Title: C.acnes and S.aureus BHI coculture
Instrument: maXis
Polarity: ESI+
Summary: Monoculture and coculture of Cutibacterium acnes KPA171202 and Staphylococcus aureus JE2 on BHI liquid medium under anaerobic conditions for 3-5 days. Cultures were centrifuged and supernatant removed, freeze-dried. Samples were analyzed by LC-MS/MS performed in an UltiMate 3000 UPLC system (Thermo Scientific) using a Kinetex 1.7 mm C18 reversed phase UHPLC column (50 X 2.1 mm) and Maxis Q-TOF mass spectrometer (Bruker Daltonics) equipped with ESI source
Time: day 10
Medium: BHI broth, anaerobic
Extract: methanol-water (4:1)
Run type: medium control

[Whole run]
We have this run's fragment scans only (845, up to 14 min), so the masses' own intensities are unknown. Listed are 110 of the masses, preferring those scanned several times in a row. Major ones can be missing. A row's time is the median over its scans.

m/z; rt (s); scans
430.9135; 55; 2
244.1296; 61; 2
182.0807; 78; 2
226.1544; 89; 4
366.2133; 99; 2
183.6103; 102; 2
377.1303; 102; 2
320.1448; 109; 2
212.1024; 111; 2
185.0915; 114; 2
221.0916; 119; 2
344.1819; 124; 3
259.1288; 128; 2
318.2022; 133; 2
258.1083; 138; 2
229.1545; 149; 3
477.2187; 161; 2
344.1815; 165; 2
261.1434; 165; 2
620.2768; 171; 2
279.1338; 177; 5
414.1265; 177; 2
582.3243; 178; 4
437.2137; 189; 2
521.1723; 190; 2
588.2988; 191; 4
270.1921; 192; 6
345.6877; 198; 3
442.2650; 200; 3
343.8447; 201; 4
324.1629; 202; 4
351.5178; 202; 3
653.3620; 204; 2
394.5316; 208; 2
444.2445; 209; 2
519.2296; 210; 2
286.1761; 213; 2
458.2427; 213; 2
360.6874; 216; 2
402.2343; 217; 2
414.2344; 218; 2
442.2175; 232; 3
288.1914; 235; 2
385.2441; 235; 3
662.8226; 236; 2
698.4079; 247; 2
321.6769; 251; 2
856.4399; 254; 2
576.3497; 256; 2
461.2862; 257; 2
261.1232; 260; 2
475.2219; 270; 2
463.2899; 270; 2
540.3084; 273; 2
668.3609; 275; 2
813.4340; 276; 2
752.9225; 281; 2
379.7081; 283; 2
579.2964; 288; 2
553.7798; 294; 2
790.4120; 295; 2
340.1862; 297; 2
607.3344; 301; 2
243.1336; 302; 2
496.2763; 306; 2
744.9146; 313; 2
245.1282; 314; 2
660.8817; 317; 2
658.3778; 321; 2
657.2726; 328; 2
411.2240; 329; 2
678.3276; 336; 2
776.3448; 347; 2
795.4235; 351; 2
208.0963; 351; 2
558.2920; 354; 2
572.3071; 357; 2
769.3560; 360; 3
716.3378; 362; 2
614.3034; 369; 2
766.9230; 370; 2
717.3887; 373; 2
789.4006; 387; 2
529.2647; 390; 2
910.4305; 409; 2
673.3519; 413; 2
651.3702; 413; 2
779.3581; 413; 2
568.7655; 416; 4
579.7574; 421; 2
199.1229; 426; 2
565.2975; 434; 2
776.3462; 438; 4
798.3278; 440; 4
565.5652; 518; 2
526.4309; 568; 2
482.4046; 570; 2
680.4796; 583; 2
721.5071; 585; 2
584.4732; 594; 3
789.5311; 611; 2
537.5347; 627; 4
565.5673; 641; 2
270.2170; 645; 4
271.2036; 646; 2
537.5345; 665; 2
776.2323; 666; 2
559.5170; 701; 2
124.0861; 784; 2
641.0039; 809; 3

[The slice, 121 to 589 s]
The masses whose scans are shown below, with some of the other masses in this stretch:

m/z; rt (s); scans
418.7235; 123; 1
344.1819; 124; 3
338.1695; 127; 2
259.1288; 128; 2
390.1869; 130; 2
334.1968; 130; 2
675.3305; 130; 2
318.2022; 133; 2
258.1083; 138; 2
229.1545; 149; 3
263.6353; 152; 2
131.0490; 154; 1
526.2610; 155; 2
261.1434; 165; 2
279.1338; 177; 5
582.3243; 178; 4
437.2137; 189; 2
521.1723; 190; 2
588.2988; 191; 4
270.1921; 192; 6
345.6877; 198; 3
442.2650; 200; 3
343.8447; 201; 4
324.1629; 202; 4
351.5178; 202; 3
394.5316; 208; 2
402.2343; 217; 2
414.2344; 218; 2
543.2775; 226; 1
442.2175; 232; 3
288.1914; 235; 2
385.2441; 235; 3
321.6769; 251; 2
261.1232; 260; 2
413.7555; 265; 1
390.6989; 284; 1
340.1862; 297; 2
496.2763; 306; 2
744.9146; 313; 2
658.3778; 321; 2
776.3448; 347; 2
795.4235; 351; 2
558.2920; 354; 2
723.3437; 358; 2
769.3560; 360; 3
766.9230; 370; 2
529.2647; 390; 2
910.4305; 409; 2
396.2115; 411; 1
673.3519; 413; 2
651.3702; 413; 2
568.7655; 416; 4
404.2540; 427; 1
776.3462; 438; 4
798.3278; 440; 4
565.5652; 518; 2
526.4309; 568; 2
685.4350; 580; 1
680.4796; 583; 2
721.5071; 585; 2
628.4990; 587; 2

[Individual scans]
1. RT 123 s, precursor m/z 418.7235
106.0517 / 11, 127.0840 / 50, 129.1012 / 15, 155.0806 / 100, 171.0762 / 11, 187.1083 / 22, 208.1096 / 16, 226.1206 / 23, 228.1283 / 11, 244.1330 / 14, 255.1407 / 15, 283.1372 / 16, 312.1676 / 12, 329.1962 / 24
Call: Small ions: 155.0806 C7H11N2O2+.

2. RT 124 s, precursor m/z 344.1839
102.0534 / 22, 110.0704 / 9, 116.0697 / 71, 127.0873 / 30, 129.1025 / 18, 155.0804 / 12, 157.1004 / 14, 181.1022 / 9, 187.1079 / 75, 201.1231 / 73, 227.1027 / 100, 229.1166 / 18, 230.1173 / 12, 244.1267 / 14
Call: Small ions: 157.1004 C12H13+, 116.0697 C5H10NO2+, 110.0704 C5H8N3+.

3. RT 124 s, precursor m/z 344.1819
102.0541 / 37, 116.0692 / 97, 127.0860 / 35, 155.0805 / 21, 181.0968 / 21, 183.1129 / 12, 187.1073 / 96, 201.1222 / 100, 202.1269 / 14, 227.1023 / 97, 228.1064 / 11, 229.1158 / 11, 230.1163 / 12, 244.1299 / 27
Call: Best ion formula, uncertain: C15H26N3O6+. Confidence 0.87.
Assigned peaks: 230.1163 C14H16NO2+ | 227.1023 C10H15N2O4+ | 201.1222 C9H17N2O3+ | 187.1073 C8H15N2O3+ | 183.1129 C9H15N2O2+ | 181.0968 C9H13N2O2+ | 155.0805 C7H11N2O2+ | 127.0860 C6H11N2O+ | 116.0692 C5H10NO2+ | 102.0541 C4H8NO2+

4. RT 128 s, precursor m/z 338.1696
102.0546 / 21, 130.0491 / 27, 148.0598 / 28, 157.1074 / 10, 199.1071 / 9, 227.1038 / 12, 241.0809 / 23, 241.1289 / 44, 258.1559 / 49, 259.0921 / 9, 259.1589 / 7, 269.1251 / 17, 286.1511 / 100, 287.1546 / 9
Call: Small ions: 157.1074 C6H13N4O+, 130.0491 C5H8NO3+, 102.0546 C4H8NO2+.

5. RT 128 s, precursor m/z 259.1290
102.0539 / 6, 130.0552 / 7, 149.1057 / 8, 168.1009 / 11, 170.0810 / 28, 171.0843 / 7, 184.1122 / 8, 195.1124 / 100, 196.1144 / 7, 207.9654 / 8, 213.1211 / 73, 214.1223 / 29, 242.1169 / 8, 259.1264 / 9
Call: Mass differences fit CH2O2 + H2O to 195.1124. Small ions: 170.0810 C8H12NO3+, 102.0539 C4H8NO2+.

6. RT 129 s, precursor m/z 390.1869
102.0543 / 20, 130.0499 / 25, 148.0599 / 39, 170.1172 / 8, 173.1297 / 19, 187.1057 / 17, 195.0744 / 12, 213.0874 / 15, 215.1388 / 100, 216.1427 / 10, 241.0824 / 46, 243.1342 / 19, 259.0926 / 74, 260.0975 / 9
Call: Likely formula C16H27N3O8 ([M+H]+, ion C16H28N3O8+).

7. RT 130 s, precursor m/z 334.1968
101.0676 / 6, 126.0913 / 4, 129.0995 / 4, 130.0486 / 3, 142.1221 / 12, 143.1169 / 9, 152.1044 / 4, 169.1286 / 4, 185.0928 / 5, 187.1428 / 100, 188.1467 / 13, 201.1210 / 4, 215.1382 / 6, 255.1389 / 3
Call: Likely formula C14H27N3O6 ([M+H]+, ion C14H28N3O6+). This scan alone may not settle the call. Confidence 0.86.
Assigned peaks: 215.1382 C10H19N2O3+ | 187.1428 C9H19N2O2+ | 143.1169 C7H15N2O+ | 142.1221 C8H16NO+ | 126.0913 C7H12NO+

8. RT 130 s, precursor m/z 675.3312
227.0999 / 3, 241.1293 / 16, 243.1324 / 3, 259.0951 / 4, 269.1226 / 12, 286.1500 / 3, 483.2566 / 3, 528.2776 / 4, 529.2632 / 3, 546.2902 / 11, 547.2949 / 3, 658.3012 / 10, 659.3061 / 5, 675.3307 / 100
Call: Likely formula C27H46N8O12 ([M+H]+, ion C27H47N8O12+). Confidence 0.86.
Assigned peaks: 675.3307 C27H47N8O12+ (precursor) | 658.3012 C27H44N7O12+ | 286.1500 C11H20N5O4+ | 259.0951 C15H15O4+ | 241.1293 C10H17N4O3+
Chance of each structure for C27H46N8O12 [M+H]+: CC(C)CC(NC(=O)C(CCC(=O)O)NC(=O)C(N)CCCN=C(N)N)C(=O)NC(CCC(=O)O)C(=O)NC(CCC(=O)O)C(=O)O, p=16% | CCC(C)C(NC(=O)C(CCC(=O)O)NC(=O)C(N)CCCNC(=N)N)C(=O)NC(CCC(=O)O)C(=O)NC(CCC(=O)O)C(=O)O (in silico), p=5% | none of these, p=79%

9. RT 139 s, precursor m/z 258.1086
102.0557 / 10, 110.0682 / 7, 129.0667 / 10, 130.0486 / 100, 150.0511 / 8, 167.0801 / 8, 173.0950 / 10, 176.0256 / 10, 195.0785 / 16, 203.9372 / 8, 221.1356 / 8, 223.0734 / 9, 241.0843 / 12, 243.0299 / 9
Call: Best ion formula, uncertain: C10H16N3O5+. Confidence 0.73. Class: Carboxylic acids and derivatives.
Assigned peaks: 167.0801 C8H11N2O2+ | 150.0511 C3H8N3O4+ | 130.0486 C5H8NO3+

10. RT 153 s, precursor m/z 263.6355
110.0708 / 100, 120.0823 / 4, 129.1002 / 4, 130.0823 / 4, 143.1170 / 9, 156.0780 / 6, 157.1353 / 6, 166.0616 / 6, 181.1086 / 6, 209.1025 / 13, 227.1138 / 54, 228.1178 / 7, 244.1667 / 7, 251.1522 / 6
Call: No confident match or formula.

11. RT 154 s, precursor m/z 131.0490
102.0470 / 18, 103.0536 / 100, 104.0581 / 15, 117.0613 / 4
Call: Best ion formula, uncertain: C9H7O+. This spectrum alone may not be enough to confirm it. Confidence 0.82.
Assigned peaks: 103.0536 C8H7+
Chance of each structure for C9H8O2 [M+H-H2O]+: Cinnamic acid, O=C(O)C=Cc1ccccc1, p=15% | none of these, p=85%

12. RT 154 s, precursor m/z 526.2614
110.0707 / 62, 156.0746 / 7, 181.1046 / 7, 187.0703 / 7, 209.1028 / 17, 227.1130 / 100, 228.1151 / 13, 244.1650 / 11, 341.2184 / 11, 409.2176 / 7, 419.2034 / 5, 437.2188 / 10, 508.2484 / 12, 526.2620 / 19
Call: Tentatively CC(C)CC(NC(=O)CNC(=O)C(N)CCC(=O)O)C(=O)NC(Cc1cnc[nH]1)C(=O)NC(C)C(=O)O or a related isomer (C22H35N7O8, [M+H]+). Confidence 0.52. Class: Polypeptides.
Assigned peaks: 526.2620 C22H36N7O8+ (precursor) | 508.2484 C22H34N7O7+ | 409.2176 C18H29N6O5+ | 244.1650 C11H22N3O3+ | 227.1130 C9H15N4O3+ | 209.1028 C9H13N4O2+ | 187.0703 C7H11N2O4+ | 110.0707 C5H8N3+
Chance of each structure for C22H35N7O8 [M+H]+: CC(C)CC(NC(=O)CNC(=O)C(N)CCC(=O)O)C(=O)NC(Cc1cnc[nH]1)C(=O)NC(C)C(=O)O, p=24% | CCC(C)C(NC(=O)CNC(=O)C(N)CCC(=O)O)C(=O)NC(Cc1cnc[nH]1)C(=O)NC(C)C(=O)O (in silico), p=3% | none of these, p=73%

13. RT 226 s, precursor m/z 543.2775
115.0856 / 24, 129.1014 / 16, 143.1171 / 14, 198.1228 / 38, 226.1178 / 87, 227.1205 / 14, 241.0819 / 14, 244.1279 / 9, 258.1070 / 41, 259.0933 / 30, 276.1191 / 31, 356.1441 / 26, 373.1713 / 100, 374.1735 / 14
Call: Likely formula C23H38N6O9 ([M+H]+, ion C23H39N6O9+). Confidence 0.90.
Assigned peaks: 356.1441 C15H22N3O7+ | 259.0933 C11H11N6O2+ | 258.1070 C10H16N3O5+ | 244.1279 C10H18N3O4+ | 241.0819 C11H9N6O+ | 226.1178 C10H16N3O3+ | 198.1228 C9H16N3O2+ | 143.1171 C7H15N2O+ | 129.1014 C6H13N2O+ | 115.0856 C5H11N2O+

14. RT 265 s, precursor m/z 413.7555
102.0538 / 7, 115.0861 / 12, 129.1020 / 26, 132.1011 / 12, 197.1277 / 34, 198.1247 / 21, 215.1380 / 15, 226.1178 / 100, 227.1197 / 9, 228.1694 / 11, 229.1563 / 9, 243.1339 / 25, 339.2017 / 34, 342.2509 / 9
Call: Small ions: 129.1020 C6H13N2O+, 115.0861 C5H11N2O+, 102.0538 C4H8NO2+.

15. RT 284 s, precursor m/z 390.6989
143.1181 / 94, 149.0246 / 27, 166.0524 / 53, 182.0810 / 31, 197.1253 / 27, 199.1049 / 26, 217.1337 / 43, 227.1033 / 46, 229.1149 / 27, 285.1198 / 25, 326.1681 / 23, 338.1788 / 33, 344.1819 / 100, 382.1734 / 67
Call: Not annotated.

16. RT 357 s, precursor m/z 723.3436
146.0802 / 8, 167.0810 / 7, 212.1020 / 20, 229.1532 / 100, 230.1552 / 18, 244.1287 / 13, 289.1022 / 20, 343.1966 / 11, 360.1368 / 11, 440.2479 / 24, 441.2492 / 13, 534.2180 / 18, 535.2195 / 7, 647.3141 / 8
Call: Small ions: 167.0810 C8H11N2O2+, 146.0802 C6H12NO3+.

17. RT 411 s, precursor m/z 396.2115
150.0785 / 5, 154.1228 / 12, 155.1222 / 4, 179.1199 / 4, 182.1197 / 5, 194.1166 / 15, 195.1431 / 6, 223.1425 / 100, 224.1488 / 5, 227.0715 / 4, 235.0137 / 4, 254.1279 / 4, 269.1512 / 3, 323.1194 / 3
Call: Ion formula C19H30N3O6+; adduct and structure open. This scan alone may not settle the call. Confidence 0.91.
Assigned peaks: 223.1425 C12H19N2O2+ | 194.1166 C11H16NO2+ | 154.1228 C9H16NO+

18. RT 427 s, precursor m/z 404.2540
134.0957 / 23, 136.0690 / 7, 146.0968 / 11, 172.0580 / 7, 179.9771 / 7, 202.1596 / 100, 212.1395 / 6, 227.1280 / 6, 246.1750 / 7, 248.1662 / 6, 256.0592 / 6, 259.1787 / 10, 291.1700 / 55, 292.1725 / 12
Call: Small ions: 134.0957 C9H12N+.

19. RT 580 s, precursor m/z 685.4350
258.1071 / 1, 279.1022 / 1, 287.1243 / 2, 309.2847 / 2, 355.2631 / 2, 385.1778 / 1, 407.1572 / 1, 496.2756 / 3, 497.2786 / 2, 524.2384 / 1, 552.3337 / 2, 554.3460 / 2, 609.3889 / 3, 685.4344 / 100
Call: Best ion formula, uncertain: C42H63NaO4P+. Another ion of the same compound would help confirm this.

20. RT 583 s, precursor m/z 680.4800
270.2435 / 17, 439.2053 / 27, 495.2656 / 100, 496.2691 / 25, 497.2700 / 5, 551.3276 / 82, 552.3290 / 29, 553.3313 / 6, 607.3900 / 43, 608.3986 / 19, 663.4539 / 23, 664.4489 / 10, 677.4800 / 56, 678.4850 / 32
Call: Likely Tris(2,4-di-tert-butylphenyl)phosphate, CC(C)(C)c1ccc(OP(=O)(Oc2ccc(C(C)(C)C)cc2C(C)(C)C)Oc2ccc(C(C)(C)C)cc2C(C)(C)C)c(C(C)(C)C)c1 (C42H63O4P, [M+NH4]+). Confidence 0.72. Class: Organic phosphoric acids and derivatives.
Assigned peaks: 664.4489 C41H63NO4P+ | 608.3986 C38H57O4P+• | 607.3900 C38H56O4P+ | 551.3276 C34H48O4P+ | 495.2656 C30H40O4P+
Chance of each structure for C42H63O4P [M+NH4]+: Tris(2,4-di-tert-butylphenyl)phosphate, CC(C)(C)c1ccc(OP(=O)(Oc2ccc(C(C)(C)C)cc2C(C)(C)C)Oc2ccc(C(C)(C)C)cc2C(C)(C)C)c(C(C)(C)C)c1, p=72% | none of these, p=28%

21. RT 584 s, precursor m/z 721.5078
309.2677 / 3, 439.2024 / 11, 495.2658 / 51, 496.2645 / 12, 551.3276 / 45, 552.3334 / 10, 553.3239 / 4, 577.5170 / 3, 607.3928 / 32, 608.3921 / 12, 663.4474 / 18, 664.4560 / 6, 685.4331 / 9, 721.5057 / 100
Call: Best ion formula, uncertain: C44H70N2O4P+. Another ion of the same compound would help confirm this. Confidence 0.60.
Assigned peaks: 721.5057 C44H70N2O4P+ (precursor) | 664.4560 C42H65O4P+• | 551.3276 C34H48O4P+ | 495.2658 C30H40O4P+ | 439.2024 C26H32O4P+

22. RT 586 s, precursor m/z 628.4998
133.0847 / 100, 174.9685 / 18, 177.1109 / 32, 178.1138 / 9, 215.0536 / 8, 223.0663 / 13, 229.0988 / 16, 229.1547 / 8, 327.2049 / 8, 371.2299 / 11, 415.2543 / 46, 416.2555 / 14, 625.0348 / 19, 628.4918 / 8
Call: Likely formula C32H66O10 ([M+NH4]+, ion C32H70NO10+).

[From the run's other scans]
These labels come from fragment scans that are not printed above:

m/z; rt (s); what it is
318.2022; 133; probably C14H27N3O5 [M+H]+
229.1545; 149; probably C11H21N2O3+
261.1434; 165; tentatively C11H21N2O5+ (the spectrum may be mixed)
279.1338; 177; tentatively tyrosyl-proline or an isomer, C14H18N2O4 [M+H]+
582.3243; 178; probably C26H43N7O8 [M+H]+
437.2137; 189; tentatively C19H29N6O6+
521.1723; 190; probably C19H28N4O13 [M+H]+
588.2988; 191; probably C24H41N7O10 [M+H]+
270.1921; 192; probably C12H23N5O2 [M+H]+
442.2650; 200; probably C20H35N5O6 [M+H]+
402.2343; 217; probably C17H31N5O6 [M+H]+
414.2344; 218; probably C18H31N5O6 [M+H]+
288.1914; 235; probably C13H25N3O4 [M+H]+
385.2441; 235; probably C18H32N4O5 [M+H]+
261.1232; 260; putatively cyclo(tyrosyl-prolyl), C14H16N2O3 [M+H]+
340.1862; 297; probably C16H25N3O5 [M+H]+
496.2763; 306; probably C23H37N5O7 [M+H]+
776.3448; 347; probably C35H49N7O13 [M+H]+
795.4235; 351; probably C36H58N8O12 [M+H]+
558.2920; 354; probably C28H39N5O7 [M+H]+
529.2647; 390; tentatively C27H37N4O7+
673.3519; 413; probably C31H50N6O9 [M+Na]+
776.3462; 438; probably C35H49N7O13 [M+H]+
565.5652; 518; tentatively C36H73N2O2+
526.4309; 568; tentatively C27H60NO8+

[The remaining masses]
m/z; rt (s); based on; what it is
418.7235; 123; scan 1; not assigned
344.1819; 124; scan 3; tentatively C15H26N3O6+
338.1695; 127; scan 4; not assigned
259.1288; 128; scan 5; not assigned
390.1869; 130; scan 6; probably C16H27N3O8 [M+H]+
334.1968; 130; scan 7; probably C14H27N3O6 [M+H]+
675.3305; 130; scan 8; probably C27H46N8O12 [M+H]+
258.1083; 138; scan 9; tentatively C10H16N3O5+
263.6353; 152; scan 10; not assigned
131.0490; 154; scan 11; tentatively C9H7O+
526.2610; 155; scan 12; tentatively CC(C)CC(NC(=O)CNC(=O)C(N)CCC(=O)O)C(=O)NC(Cc1cnc[nH]1)C(=O)NC(C)C(=O)O or an isomer, C22H35N7O8 [M+H]+
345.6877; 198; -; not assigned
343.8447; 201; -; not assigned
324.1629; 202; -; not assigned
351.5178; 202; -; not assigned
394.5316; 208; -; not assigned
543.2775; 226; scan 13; probably C23H38N6O9 [M+H]+
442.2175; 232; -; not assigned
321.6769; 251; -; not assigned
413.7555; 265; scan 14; not assigned
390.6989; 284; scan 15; not assigned
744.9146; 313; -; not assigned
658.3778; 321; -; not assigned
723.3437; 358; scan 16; not assigned
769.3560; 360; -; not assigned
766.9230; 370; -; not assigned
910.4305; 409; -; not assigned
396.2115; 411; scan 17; probably C19H30N3O6+
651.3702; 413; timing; probably [M+H]+ of the molecule that gives 673.3519 (C31H50N6O9)
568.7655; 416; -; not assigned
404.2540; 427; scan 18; not assigned
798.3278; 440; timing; probably [M+Na]+ of the molecule that gives 776.3462 (C35H49N7O13)
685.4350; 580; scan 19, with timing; probably [M+Na]+ of the molecule that gives 680.4796 (likely Tris(2,4-di-tert-butylphenyl)phosphate), usually a lab contaminant
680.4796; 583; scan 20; likely Tris(2,4-di-tert-butylphenyl)phosphate, C42H63O4P [M+NH4]+, usually a lab contaminant
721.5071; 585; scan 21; tentatively C44H70N2O4P+
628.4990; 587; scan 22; probably C32H66O10 [M+NH4]+

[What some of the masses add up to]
- At 413 s, 2 masses probably come from one molecule, C31H50N6O9: 673.3519 [M+Na]+ and 651.3702 [M+H]+.
- At 438 s, 2 masses probably come from one molecule, C35H49N7O13: 776.3462 [M+H]+ and 798.3278 [M+Na]+.
- At 583 s, 2 masses probably come from one molecule, likely Tris(2,4-di-tert-butylphenyl)phosphate (C42H63O4P), usually a lab contaminant: 680.4796 [M+NH4]+ and 685.4350 [M+Na]+.